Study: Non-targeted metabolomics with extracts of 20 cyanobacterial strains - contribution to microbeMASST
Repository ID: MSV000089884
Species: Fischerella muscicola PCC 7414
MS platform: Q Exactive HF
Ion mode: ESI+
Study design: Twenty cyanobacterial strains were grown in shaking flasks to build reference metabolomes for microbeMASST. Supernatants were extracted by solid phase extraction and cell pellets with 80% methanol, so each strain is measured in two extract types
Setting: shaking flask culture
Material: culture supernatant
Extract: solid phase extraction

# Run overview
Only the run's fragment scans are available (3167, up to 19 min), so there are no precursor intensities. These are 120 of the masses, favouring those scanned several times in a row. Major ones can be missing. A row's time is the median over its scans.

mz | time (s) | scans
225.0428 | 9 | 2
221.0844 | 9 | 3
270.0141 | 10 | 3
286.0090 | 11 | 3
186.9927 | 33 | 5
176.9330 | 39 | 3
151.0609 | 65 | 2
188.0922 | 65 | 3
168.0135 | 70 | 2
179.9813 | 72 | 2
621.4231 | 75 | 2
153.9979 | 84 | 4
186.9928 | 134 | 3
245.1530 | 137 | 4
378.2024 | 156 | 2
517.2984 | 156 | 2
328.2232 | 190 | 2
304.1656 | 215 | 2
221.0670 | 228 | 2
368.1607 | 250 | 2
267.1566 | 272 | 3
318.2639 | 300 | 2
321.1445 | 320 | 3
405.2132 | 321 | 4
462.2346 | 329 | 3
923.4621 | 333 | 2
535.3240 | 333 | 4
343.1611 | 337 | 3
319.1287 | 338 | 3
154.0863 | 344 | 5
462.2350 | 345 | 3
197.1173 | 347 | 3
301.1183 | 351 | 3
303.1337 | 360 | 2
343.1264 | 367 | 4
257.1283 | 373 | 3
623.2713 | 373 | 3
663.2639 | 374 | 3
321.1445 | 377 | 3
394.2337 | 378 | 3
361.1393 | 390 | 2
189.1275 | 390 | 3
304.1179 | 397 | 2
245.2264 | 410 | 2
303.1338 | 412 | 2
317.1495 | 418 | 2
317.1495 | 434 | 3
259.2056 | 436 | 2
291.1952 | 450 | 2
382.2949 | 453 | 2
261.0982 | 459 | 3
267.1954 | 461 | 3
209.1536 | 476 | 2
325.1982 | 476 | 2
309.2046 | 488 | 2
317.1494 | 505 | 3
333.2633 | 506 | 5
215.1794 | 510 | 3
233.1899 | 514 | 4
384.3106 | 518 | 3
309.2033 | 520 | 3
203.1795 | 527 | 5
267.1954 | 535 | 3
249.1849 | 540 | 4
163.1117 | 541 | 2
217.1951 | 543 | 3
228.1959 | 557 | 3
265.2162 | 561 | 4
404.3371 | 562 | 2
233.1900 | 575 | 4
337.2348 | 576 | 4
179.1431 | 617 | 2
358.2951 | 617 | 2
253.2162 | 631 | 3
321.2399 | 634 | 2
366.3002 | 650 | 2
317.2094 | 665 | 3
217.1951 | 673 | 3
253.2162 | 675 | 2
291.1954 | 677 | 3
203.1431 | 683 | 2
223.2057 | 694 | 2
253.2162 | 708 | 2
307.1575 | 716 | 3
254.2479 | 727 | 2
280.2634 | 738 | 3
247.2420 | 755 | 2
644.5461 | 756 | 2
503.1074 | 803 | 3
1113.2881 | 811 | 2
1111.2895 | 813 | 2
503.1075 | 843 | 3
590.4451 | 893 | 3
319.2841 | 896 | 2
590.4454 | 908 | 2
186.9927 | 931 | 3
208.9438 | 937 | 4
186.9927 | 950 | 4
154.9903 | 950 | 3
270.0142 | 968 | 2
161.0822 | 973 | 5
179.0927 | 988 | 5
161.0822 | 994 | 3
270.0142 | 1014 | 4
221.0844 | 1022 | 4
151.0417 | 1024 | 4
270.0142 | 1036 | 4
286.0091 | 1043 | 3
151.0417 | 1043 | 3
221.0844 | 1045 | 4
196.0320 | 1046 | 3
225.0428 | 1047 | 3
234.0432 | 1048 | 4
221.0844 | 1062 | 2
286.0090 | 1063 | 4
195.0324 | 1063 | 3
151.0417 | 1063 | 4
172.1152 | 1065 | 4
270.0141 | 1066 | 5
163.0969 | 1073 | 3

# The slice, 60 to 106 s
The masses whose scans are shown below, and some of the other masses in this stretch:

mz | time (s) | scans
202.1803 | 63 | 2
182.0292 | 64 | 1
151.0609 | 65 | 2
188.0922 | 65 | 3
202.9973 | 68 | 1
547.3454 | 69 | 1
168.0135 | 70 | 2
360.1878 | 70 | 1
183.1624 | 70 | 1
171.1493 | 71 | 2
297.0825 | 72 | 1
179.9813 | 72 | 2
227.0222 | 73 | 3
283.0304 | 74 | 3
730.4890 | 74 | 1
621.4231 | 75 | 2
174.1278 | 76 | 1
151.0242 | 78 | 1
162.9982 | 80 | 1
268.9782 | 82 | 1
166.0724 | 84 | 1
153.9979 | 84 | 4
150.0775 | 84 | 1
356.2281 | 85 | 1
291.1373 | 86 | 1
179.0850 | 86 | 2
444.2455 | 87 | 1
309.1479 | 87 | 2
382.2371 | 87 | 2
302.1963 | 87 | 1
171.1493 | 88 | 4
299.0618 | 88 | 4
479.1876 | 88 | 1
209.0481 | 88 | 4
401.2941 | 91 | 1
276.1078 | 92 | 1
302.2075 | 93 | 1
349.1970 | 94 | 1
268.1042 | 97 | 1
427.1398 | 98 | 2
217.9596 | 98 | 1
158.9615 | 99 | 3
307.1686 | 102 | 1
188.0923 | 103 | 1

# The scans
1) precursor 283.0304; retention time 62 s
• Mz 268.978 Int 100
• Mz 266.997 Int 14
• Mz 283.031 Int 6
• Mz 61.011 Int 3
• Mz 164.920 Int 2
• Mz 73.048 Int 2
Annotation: Likely inorganic or metal-containing ion. Estimated probability 0.80.

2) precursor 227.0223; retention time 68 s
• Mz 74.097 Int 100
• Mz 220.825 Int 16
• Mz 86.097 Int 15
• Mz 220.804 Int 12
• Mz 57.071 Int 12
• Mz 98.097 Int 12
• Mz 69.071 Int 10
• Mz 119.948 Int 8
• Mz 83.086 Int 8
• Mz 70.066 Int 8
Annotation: No formula scored well. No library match.

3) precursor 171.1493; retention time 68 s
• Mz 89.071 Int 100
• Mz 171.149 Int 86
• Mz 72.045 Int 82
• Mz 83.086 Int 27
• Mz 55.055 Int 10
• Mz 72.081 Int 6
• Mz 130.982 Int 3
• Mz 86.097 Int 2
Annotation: Assigned product ions: 89.071 C3H9N2O+, 83.086 C6H11+, 72.045 C3H6NO+. C9H19N2O+; most likely C9H18N2O as [M+H]+. No structure assigned. Estimated probability 0.90.
Ranked candidates for C9H18N2O [M+H]+:
3-Cyclohexyl-1,1-dimethylurea, CN(C)C(=O)NC1CCCCC1 0.28
something else 0.72

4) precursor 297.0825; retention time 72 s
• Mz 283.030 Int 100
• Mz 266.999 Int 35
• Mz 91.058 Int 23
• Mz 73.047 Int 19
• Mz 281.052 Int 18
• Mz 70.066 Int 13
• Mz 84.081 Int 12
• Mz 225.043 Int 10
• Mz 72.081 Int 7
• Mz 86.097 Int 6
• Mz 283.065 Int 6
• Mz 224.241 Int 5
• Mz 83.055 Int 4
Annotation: Reads as iron adduct ion (FeC10H25O4S+). Estimated probability 0.68.

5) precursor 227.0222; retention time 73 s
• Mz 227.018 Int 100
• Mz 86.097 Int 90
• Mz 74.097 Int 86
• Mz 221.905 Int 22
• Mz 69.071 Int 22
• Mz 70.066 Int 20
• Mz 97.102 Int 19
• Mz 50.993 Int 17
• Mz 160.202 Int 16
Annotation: By mass alone: 69.071 C5H9+. No formula scored well. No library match.

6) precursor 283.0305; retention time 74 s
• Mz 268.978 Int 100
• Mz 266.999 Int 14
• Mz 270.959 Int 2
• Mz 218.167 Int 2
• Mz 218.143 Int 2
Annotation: Likely inorganic or metal-containing ion. Estimated probability 0.80.

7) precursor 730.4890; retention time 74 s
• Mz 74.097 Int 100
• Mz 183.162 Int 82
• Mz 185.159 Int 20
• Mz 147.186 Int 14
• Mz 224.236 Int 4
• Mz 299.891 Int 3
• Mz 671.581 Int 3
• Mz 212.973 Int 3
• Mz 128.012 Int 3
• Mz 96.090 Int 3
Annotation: By mass alone: 74.097 C4H12N+. Tentative formulas, best first: C42H68NO9+, score 0.44. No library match.

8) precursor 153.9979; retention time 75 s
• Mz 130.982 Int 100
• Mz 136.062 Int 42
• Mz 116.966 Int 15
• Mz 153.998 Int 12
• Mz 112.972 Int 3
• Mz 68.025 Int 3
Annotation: Likely inorganic or metal-containing ion. Estimated probability 0.80.

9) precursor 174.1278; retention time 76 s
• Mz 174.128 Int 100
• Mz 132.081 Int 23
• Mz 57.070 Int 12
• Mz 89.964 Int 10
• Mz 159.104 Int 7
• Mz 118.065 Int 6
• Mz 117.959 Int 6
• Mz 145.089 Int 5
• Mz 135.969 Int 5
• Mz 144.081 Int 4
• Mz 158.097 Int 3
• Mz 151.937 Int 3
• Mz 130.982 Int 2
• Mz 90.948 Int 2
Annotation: Precursor loses C3H6 to 132.081, C4H8 to 118.065. Peaks explained: 132.081 C9H10N+, 57.070 C4H9+. Tentatively 2,2,4-Trimethyl-1,2-dihydroquinoline, CC1=CC(C)(C)Nc2ccccc21 (C12H15N, [M+H]+). Estimated probability 0.60.
Ranked candidates for C12H15N [M+H]+:
2,2,4-Trimethyl-1,2-dihydroquinoline, CC1=CC(C)(C)Nc2ccccc21 0.60
3-tert-butyl-1H-indole, CC(C)(C)c1c[nH]c2ccccc12 0.06
2-tert-butyl-3H-indole, CC(C)(C)C1=Nc2ccccc2C1 0.04
something else 0.30

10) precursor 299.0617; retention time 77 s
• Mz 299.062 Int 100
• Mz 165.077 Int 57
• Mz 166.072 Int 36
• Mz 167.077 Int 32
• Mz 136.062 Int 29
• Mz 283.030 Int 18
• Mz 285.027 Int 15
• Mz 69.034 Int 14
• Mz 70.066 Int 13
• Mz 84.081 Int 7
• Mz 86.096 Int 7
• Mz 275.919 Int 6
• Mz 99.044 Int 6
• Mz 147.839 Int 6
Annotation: By mass alone: 165.077 C7H9N4O+, 136.062 C5H6N5+, 84.081 C5H10N+, 70.066 C4H8N+, 69.034 C4H5O+. No formula scored well. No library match.

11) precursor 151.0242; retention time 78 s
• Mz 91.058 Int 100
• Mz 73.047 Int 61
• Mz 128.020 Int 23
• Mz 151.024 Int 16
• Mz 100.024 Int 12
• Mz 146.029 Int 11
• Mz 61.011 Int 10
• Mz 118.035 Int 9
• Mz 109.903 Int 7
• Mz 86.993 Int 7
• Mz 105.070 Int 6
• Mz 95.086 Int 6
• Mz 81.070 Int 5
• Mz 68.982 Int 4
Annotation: No formula scored well. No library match.

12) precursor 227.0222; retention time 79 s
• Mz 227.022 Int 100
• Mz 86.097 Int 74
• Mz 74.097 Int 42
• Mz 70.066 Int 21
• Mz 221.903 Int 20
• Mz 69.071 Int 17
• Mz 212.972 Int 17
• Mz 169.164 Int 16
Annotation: No formula scored well. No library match.

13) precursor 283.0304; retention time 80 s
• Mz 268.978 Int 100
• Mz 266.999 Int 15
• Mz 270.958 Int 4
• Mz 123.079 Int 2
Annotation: Likely inorganic or metal-containing ion. Estimated probability 0.80.

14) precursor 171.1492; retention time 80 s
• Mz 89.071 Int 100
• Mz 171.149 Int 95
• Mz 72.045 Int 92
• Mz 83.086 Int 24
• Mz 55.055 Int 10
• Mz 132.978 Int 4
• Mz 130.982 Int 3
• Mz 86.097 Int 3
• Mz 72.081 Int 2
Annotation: Assigned product ions: 89.071 C3H9N2O+, 83.086 C6H11+, 72.045 C3H6NO+, 55.055 C4H7+. C9H19N2O+; most likely C9H18N2O as [M+H]+. No structure assigned. Estimated probability 0.90.
Ranked candidates for C9H18N2O [M+H]+:
3-Cyclohexyl-1,1-dimethylurea, CN(C)C(=O)NC1CCCCC1 0.28
something else 0.72

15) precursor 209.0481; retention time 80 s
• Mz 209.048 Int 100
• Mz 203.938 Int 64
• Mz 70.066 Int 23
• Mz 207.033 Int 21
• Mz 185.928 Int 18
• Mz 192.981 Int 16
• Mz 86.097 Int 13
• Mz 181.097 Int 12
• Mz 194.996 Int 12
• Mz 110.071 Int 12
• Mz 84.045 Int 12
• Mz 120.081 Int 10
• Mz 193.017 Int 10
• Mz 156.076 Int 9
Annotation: Likely inorganic or metal-containing ion. This scan alone may not settle the call. Estimated probability 0.78.

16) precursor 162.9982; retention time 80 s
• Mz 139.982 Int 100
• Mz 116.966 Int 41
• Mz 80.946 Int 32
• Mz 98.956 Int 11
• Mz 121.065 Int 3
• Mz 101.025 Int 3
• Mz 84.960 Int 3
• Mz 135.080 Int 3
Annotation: Likely inorganic or metal-containing ion. Estimated probability 0.80.

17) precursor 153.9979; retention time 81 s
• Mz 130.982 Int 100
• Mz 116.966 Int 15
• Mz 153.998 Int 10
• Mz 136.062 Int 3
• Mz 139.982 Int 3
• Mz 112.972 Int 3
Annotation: Likely inorganic or metal-containing ion. Estimated probability 0.80.

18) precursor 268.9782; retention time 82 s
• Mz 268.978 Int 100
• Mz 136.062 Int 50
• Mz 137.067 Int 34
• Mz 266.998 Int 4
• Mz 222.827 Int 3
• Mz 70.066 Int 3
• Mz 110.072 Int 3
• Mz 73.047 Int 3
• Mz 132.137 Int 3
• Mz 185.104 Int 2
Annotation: No formula scored well. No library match.

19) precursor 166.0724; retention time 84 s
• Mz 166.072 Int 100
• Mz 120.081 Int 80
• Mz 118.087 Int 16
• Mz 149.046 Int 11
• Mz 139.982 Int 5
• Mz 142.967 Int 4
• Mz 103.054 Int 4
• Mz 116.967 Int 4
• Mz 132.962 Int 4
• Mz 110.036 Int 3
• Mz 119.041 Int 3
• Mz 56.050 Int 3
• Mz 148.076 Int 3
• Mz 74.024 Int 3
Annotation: Precursor loses NH3 to 149.046. Composition C6H8N5O+; not identified further. This scan alone may not settle the call.

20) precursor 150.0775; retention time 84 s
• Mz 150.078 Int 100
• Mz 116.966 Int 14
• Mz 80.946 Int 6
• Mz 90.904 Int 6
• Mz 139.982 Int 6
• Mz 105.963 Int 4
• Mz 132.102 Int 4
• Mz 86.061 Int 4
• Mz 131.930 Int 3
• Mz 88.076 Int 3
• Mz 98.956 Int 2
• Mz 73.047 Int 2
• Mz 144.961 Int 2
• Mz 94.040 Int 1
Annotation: Precursor loses CH2O2 + H2O to 86.061. By mass alone: 94.040 C4H4N3+, 88.076 C4H10NO+, 86.061 C4H8NO+. No formula scored well. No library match.

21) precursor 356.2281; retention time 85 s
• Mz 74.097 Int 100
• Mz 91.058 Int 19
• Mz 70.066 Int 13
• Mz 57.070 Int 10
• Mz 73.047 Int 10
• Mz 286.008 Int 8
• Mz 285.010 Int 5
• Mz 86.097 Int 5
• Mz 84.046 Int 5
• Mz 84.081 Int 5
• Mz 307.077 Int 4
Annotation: By mass alone: 86.097 C5H12N+, 74.097 C4H12N+, 70.066 C4H8N+, 57.070 C4H9+. Tentative formulas, best first: C15H34NO8+, score 0.73. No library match.

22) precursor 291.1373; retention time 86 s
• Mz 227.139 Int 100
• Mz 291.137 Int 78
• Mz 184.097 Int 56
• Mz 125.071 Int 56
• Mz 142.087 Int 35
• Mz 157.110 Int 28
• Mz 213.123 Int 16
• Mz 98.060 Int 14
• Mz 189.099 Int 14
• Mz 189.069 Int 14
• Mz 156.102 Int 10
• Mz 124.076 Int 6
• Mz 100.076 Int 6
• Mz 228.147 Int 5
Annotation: Fragment formulas: 227.139 C11H19N2O3+, 213.123 C10H17N2O3+, 184.097 C9H14NO3+, 142.087 C7H12NO2+, 125.071 C6H9N2O+, 98.060 C5H8NO+. Best ion formula, uncertain: C12H23N2O4S+. Estimated probability 0.65.

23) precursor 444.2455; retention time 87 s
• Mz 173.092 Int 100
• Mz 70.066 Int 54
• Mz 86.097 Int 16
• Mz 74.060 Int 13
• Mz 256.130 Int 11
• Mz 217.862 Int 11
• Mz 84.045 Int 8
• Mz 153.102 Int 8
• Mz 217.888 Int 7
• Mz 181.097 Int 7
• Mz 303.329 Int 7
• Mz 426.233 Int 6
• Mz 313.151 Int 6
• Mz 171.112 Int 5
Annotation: Assigned ions: 173.092 C7H13N2O3+, 86.097 C5H12N+, 74.060 C3H8NO+, 70.066 C4H8N+. Best ion formula, uncertain: C19H34N5O7+. Estimated probability 0.66.

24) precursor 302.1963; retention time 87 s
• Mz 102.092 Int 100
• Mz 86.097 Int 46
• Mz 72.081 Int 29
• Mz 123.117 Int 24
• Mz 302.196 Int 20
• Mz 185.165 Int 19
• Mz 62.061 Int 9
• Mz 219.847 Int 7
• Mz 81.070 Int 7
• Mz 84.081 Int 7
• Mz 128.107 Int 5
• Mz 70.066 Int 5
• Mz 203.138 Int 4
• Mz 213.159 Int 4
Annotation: Best ion formula, uncertain: C15H28NO5+. Estimated probability 0.74.
Ranked candidates for C15H27NO5 [M+H]+:
CC1(C)CC(OC(=O)CCC(=O)O)CC(C)(C)N1CCO 0.18
CCON1C(C)(C)CC(OC(=O)CCC(=O)O)CC1(C)C 0.05
something else 0.77

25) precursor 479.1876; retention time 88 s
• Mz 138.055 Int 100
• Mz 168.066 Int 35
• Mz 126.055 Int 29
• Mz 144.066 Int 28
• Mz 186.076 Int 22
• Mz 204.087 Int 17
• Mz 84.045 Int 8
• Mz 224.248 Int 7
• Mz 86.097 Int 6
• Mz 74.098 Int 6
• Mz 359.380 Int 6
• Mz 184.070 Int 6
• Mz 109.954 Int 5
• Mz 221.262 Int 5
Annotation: Assigned product ions: 168.066 C8H10NO3+, 138.055 C7H8NO2+. Likely (NAG)(NAM)-None, CC(=O)NC1C(OC2C(CO)OC(O)C(NC(C)=O)C2OC(C)C(=O)O)OC(CO)C(O)C1O or a close isomer (C19H32N2O13, [M+H-H2O]+). Estimated probability 0.80. Class: Organooxygen compounds.
Ranked candidates:
(NAG)(NAM)-None, CC(=O)NC1C(OC2C(CO)OC(O)C(NC(C)=O)C2OC(C)C(=O)O)OC(CO)C(O)C1O as [M+H-H2O]+ 0.47
(NAG)(anNAM)-None, CC(=O)NC1C(OC2C3COC(O3)C(NC(C)=O)C2OC(C)C(=O)O)OC(CO)C(O)C1O as [M+H]+ 0.07
beta-MurNAc-(1->4)-GlcpNAc, CC(=O)NC1C(O)OC(CO)C(OC2OC(CO)C(O)C(OC(C)C(=O)O)C2NC(C)=O)C1O as [M+H-H2O]+ 0.07
CC(=O)NC1C(OC(=O)C(C)OC2C(O)C(CO)OC(O)C2NC(C)=O)OC(CO)C(O)C1O as [M+H-H2O]+ 0.03
something else 0.36

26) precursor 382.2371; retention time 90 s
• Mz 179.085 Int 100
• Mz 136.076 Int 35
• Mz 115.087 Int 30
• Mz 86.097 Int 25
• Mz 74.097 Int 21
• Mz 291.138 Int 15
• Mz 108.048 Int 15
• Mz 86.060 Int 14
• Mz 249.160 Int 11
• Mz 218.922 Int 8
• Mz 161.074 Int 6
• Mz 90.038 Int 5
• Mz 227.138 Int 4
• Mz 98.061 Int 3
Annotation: By mass alone: 136.076 C8H10NO+, 115.087 C5H11N2O+, 86.097 C5H12N+, 86.060 C4H8NO+, 74.097 C4H12N+. No formula scored well. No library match.

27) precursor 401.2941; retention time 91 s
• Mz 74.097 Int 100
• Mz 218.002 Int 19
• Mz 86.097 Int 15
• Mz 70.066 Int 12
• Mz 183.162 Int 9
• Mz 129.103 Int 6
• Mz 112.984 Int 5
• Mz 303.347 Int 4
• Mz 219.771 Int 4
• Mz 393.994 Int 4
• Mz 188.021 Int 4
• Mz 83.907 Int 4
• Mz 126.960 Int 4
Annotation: By mass alone: 129.103 C6H13N2O+, 86.097 C5H12N+, 74.097 C4H12N+, 70.066 C4H8N+. Tentative formulas, best first: C28H37N2+, score 0.11. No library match.

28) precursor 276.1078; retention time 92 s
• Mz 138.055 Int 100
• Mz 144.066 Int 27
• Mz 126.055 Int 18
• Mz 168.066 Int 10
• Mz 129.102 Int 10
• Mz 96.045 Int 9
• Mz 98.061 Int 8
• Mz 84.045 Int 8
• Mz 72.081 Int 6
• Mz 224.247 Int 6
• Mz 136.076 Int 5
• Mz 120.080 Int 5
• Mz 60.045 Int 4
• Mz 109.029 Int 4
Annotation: Precursor loses C5H8O4 to 144.066. Likely N-Acetylmuramic Acid, CC(=O)NC1C(O)OC(CO)C(O)C1OC(C)C(=O)O (C11H19NO8, [M+H-H2O]+). Estimated probability 0.75. Class: Organooxygen compounds.
Ranked candidates:
N-Acetylmuramic Acid, CC(=O)NC1C(O)OC(CO)C(O)C1OC(C)C(=O)O as [M+H-H2O]+ 0.75
CC(O)=NC1C2OCC(O2)C(O)C1OC(C)C(=O)O as [M+H]+ 0.13
something else 0.12

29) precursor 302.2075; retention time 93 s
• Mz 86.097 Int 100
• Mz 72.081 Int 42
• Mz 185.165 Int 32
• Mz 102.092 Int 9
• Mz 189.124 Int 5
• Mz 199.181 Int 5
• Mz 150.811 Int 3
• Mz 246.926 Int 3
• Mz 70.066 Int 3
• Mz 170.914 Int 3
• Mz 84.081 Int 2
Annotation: Peaks explained: 199.181 C11H23N2O+, 189.124 C8H17N2O3+, 185.165 C10H21N2O+, 102.092 C5H12NO+, 86.097 C5H12N+, 72.081 C4H10N+. [M+H]+ of C14H27N3O4; a weak lead is Ile-Val-Ala, CCC(C)C(N)C(=O)NC(C(=O)NC(C)C(=O)O)C(C)C or something close to it. Estimated probability 0.51.
Ranked candidates for C14H27N3O4 [M+H]+:
Ile-Val-Ala, CCC(C)C(N)C(=O)NC(C(=O)NC(C)C(=O)O)C(C)C 0.24
Val-Ile-Ala, CCC(C)C(NC(=O)C(N)C(C)C)C(=O)NC(C)C(=O)O 0.04
Leu-Val-Ala, CC(C)CC(N)C(=O)NC(C(=O)NC(C)C(=O)O)C(C)C 0.03
something else 0.69

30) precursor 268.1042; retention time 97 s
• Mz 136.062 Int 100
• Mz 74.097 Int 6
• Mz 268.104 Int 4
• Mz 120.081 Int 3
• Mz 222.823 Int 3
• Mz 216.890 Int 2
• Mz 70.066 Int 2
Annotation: Precursor loses C5H8O4 to 136.062. [M+H]+ of C10H13N5O4; a weak lead is Adenosine, Nc1ncnc2c1ncn2C1OC(CO)C(O)C1O or something close to it. Estimated probability 0.60.
Ranked candidates for C10H13N5O4 [M+H]+:
Adenosine, Nc1ncnc2c1ncn2C1OC(CO)C(O)C1O 0.30
something else 0.70

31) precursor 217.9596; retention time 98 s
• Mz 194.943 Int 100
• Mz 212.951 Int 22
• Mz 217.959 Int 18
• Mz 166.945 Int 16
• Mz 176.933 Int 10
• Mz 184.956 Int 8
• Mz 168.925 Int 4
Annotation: Likely inorganic or metal-containing ion. Estimated probability 0.80.

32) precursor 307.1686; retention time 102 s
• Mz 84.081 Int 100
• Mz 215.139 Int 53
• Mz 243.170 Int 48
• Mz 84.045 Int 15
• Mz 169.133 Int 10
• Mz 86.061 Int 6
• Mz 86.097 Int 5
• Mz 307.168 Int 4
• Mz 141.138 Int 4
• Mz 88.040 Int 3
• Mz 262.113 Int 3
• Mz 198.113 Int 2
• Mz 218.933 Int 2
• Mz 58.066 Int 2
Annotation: Tentative formulas, best first: C13H27N2O4S+, score 0.84. If right, neutral C13H26N2O4S, [M+H]+. Assuming C13H27N2O4S+: fragment formulas: 243.170 C12H23N2O3+, 215.139 C10H19N2O3+, 84.081 C5H10N+, 84.045 C4H6NO+. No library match.

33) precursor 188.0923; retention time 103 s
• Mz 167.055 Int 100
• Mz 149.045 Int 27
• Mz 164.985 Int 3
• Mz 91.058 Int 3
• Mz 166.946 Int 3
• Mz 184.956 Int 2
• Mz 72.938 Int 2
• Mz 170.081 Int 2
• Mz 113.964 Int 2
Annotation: Likely siloxane background ion. Estimated probability 0.95.

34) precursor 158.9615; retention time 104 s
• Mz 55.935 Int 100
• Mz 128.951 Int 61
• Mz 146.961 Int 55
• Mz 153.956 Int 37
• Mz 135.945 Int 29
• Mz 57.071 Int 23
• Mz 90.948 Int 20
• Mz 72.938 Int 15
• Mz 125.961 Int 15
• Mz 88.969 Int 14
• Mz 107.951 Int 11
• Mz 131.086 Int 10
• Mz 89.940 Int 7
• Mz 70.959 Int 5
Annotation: Likely salt cluster ion. Estimated probability 0.80.

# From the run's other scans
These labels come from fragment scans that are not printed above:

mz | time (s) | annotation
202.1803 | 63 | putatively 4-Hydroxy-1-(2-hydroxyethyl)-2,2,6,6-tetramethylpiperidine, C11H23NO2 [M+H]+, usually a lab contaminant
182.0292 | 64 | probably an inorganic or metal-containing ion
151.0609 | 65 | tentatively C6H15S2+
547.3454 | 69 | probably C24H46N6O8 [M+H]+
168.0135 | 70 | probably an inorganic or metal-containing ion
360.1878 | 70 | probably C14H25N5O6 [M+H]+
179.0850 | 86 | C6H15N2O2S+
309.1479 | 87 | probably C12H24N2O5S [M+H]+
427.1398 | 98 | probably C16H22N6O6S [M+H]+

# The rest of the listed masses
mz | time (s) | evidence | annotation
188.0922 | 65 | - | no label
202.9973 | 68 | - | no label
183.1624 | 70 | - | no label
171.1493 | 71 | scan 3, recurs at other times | probably C9H18N2O [M+H]+ (perhaps background, or a peak's tail)
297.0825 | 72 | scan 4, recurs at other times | probably an iron adduct ion (perhaps background, or a peak's tail)
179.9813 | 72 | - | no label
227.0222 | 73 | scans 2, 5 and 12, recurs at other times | no label (perhaps background, or a peak's tail)
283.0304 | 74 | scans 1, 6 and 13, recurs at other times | probably an inorganic or metal-containing ion (perhaps background, or a peak's tail)
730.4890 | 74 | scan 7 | no label
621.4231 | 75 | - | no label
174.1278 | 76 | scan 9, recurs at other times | tentatively 2,2,4-Trimethyl-1,2-dihydroquinoline, C12H15N [M+H]+, usually a lab contaminant (perhaps background, or a peak's tail)
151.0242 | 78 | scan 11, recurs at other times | no label (perhaps background, or a peak's tail)
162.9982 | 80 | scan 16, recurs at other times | probably an inorganic or metal-containing ion (perhaps background, or a peak's tail)
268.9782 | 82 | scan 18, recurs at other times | no label (perhaps background, or a peak's tail)
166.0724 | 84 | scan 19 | probably C6H8N5O+
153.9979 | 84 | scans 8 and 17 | probably an inorganic or metal-containing ion
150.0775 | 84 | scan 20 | no label
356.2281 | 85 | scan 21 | no label
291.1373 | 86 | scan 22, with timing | probably [M+H-H2O]+ of the molecule that gives 309.1479 (C12H24N2O5S)
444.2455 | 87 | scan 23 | tentatively C19H34N5O7+
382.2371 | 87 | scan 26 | no label
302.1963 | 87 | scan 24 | tentatively C15H28NO5+
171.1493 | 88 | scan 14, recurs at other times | probably C9H18N2O [M+H]+ (perhaps background, or a peak's tail)
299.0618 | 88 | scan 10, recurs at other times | no label (perhaps background, or a peak's tail)
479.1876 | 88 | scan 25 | likely (NAG)(NAM)-None or an isomer, C19H32N2O13 [M+H-H2O]+
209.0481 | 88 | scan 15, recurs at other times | probably an inorganic or metal-containing ion (perhaps background, or a peak's tail)
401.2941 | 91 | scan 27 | no label
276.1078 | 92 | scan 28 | likely N-Acetylmuramic Acid, C11H19NO8 [M+H-H2O]+
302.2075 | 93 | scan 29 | tentatively Ile-Val-Ala or an isomer, C14H27N3O4 [M+H]+
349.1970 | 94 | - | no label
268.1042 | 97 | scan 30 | tentatively Adenosine or an isomer, C10H13N5O4 [M+H]+
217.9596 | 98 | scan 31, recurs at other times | probably an inorganic or metal-containing ion (perhaps background, or a peak's tail)
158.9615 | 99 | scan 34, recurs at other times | probably a salt cluster ion (perhaps background, or a peak's tail)
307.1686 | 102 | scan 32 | no label
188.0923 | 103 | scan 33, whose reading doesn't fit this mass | no label

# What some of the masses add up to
- At 87 s, 2 masses probably come from one molecule, C12H24N2O5S: 309.1479 [M+H]+ and 291.1373 [M+H-H2O]+.